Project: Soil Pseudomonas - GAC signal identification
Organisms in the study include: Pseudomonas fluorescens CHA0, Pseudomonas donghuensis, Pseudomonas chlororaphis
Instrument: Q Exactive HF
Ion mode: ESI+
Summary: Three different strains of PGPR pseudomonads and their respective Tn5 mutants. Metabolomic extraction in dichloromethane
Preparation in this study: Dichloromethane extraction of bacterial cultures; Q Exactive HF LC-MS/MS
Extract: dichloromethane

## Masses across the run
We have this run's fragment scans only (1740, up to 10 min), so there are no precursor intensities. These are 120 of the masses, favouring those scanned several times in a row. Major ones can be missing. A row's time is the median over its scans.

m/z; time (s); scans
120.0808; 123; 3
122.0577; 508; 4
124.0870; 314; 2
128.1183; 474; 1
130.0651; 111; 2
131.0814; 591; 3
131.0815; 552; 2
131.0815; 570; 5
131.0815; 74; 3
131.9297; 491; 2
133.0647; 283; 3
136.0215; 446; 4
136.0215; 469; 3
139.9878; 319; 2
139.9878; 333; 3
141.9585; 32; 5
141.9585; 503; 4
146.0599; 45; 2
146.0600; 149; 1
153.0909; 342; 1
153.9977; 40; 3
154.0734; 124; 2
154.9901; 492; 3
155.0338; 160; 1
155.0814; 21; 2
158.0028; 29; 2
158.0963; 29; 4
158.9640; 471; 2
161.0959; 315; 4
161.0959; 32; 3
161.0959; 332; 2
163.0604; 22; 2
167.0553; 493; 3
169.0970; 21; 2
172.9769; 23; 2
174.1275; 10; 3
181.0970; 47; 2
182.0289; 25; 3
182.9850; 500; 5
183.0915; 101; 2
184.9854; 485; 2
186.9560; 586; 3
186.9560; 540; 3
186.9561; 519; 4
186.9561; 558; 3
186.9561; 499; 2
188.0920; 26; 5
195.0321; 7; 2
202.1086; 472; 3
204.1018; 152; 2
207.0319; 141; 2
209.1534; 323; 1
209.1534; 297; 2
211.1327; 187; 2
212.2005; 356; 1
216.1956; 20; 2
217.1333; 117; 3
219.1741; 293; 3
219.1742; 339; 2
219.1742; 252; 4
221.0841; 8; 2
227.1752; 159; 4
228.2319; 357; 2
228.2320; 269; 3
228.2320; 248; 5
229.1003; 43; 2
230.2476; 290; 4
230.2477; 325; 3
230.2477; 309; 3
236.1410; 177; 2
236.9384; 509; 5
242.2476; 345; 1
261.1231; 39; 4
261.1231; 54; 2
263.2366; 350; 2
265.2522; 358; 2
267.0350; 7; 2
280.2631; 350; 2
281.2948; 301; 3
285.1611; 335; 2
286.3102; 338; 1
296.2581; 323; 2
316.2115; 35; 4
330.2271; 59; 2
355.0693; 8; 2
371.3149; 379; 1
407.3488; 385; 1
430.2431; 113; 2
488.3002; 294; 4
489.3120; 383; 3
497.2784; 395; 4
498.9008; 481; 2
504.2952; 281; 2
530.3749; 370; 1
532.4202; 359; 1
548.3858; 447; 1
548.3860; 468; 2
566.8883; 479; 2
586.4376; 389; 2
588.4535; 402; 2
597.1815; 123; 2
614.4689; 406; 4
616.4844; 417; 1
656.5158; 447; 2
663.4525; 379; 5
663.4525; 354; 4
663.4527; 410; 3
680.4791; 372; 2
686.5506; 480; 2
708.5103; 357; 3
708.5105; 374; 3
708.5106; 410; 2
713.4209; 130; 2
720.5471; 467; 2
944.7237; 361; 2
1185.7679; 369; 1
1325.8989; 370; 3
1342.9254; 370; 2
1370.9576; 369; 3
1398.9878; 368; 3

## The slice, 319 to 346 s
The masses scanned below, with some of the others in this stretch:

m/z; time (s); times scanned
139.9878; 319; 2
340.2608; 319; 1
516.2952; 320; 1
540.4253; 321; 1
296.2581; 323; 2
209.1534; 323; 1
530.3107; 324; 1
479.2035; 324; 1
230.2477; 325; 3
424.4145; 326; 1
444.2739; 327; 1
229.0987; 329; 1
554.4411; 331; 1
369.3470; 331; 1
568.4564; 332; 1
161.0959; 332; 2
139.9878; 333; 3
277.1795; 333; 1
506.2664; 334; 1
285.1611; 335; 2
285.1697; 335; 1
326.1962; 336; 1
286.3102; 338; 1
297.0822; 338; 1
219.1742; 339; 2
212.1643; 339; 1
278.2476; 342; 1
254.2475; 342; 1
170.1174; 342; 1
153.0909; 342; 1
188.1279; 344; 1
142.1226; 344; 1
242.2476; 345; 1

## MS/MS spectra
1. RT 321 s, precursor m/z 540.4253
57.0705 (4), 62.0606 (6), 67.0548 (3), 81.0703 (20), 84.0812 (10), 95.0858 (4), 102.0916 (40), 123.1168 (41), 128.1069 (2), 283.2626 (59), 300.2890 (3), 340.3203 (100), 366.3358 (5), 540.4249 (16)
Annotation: Likely formula C31H57NO6 ([M+H]+, ion C31H58NO6+). (p = 0.96). Class: Fatty Acyls.
Ranked candidates for C31H57NO6 [M+H]+: CCCCCCCCCCCCCCCC(=O)OCCN1C(C)(C)CC(OC(=O)CCC(=O)O)CC1(C)C (in silico) 0.23 | not listed 0.77

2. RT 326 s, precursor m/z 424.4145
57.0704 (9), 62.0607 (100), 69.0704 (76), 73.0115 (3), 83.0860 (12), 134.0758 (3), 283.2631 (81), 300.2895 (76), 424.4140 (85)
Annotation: Fragments: 283.2631 C18H35O2+, 69.0704 C5H9+, 62.0607 C2H8NO+. Likely formula C27H53NO2 ([M+H]+, ion C27H54NO2+). (p = 0.95).
Ranked candidates for C27H53NO2 [M+H]+: CCCCCCCCCCCCCCCC(=O)OCCN1C(C)(C)CCCC1(C)C (in silico) 0.19 | not listed 0.81

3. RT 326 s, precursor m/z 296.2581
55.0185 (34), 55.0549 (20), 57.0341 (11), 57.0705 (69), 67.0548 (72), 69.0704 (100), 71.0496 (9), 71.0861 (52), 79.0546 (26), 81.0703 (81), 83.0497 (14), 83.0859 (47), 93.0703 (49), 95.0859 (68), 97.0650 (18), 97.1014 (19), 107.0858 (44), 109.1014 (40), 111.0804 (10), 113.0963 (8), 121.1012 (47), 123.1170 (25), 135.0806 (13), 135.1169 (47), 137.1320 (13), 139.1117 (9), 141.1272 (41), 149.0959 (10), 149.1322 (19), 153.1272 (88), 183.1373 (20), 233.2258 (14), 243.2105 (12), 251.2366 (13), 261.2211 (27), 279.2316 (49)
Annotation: Assigned product ions: 153.1272 C10H17O+, 95.0859 C7H11+, 81.0703 C6H9+, 69.0704 C5H9+, 67.0548 C5H7+, 57.0705 C4H9+. Composition C18H34NO2+; not identified further. (p = 1.00)

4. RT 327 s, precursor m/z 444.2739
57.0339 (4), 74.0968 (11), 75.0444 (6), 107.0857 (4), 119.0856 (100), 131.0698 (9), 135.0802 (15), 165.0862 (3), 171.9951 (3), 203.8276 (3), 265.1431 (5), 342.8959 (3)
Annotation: Precursor ion composition C26H38NO5+; no structure assigned.

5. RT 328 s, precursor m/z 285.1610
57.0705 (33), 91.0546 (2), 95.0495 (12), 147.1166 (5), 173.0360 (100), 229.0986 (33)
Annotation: Likely formula C15H25O3P ([M+H]+, ion C15H26O3P+). (p = 0.98).
Ranked candidates for C15H25O3P [M+H]+: (2,4-ditert-butylphenoxy)-methylphosphinic acid, CC(C)(C)c1ccc(OP(C)(=O)O)c(C(C)(C)C)c1 0.32 | (2,4-ditert-butylphenyl) methyl hydrogen phosphite, COP(O)Oc1ccc(C(C)(C)C)cc1C(C)(C)C 0.18 | not listed 0.50

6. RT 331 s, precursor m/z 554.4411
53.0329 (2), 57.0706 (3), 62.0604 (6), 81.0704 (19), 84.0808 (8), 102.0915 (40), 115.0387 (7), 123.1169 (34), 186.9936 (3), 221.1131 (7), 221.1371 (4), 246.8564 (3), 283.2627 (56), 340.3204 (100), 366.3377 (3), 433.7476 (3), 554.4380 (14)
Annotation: Assigned ions: 340.3204 C21H42NO2+, 283.2627 C18H35O2+, 123.1169 C9H15+, 102.0915 C5H12NO+. Composition C32H60NO6+; not identified further. (p = 0.96)

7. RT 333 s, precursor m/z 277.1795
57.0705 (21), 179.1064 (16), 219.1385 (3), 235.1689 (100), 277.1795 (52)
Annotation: Composition C17H25O3+; not identified further. (p = 0.99)

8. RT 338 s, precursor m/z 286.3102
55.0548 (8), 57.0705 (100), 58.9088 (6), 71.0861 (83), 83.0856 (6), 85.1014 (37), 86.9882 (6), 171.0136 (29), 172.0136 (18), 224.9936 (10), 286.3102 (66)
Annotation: Composition C18H40NO+; not identified further. (p = 1.00)

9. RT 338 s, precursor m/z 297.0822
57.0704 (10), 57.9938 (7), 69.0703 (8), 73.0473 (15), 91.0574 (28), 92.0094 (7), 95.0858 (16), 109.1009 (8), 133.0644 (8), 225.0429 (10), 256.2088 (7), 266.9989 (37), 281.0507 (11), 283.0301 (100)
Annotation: Fragments with one fitting formula: 95.0858 C7H11+, 69.0703 C5H9+.

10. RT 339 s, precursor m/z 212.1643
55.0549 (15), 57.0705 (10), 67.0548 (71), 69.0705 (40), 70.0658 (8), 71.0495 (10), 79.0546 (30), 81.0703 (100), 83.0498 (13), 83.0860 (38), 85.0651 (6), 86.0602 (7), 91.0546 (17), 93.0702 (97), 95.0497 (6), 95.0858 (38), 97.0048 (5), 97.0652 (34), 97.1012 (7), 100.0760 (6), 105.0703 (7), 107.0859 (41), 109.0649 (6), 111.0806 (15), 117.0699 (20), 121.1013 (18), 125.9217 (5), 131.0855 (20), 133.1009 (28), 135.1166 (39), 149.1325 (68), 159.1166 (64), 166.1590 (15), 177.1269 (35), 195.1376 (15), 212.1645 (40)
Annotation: Mass differences fit NH3 to 195.1376, H2O + NH3 to 177.1269, CH2O2 to 166.1590, C3H9NO2 to 121.1013. Likely formula C12H21NO2 ([M+H]+, ion C12H22NO2+). (p = 0.78)

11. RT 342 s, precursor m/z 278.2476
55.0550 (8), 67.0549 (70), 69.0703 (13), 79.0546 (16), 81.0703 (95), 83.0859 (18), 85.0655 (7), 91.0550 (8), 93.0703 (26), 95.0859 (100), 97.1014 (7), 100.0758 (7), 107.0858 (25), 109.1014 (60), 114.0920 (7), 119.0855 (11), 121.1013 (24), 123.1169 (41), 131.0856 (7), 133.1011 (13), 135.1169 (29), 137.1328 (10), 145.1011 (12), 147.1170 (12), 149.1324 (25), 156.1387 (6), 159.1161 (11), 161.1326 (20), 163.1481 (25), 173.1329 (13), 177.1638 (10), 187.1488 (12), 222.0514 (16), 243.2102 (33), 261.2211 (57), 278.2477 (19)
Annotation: Composition C18H32NO+; not identified further. (p = 0.98) Class: Fatty Acyls.

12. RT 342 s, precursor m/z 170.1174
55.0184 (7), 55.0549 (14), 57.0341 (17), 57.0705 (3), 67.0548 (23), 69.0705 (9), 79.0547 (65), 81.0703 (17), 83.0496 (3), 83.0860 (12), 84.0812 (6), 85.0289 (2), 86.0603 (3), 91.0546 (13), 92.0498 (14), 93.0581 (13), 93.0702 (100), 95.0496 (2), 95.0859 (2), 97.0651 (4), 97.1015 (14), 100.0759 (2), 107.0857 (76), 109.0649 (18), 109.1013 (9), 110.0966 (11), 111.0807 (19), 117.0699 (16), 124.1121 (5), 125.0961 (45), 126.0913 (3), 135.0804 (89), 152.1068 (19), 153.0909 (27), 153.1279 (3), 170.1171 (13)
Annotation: Composition C9H16NO2+; not identified further. (p = 1.00)

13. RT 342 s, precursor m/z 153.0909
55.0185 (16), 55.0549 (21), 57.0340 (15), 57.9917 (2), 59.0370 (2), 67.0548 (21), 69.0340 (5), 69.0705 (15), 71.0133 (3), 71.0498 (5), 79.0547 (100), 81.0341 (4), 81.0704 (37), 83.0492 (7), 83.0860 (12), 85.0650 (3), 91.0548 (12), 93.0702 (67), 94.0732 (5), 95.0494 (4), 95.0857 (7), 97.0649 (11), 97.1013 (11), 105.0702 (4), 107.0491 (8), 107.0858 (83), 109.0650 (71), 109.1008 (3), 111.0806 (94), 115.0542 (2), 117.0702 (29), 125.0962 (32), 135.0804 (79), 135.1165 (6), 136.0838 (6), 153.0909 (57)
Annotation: Composition C9H13O2+; not identified further. (p = 1.00)

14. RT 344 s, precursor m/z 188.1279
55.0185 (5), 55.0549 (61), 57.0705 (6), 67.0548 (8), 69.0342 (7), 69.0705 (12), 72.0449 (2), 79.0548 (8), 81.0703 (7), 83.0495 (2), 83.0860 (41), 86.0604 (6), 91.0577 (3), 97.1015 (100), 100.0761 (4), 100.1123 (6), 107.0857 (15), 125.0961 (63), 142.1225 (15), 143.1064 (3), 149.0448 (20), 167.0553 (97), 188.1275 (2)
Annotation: Fragments: 125.0961 C8H13O+, 97.1015 C7H13+. Likely formula C9H17NO3 ([M+H]+, ion C9H18NO3+). (p = 0.90)

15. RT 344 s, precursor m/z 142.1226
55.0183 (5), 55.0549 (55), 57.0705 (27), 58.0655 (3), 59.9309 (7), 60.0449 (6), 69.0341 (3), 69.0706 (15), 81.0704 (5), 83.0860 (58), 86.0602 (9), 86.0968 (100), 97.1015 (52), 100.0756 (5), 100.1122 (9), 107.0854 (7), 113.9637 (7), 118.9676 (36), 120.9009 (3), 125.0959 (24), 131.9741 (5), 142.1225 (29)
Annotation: Composition C8H16NO+; not identified further. (p = 0.99)

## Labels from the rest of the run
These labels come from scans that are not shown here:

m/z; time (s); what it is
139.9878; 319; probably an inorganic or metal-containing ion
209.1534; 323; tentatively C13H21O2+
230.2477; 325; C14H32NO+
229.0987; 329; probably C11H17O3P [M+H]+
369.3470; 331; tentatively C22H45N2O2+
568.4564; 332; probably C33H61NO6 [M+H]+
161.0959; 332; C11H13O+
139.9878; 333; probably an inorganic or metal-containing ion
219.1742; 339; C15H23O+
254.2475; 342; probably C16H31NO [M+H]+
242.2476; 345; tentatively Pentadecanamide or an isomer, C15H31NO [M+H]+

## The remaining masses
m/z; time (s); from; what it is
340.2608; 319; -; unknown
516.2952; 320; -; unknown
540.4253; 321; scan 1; probably C31H57NO6 [M+H]+
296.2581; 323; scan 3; C18H34NO2+
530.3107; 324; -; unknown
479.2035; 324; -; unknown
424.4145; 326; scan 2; probably C27H53NO2 [M+H]+
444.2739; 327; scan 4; C26H38NO5+
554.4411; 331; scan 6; C32H60NO6+
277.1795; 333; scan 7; C17H25O3+
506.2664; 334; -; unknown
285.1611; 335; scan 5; probably C15H25O3P [M+H]+
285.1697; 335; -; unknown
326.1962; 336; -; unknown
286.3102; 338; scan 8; C18H40NO+
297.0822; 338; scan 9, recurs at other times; unknown (perhaps background, or a peak's tail)
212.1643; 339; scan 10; probably C12H21NO2 [M+H]+
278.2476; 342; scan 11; C18H32NO+
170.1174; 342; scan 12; C9H16NO2+
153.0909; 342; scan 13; C9H13O2+
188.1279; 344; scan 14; probably C9H17NO3 [M+H]+
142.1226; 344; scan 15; C8H16NO+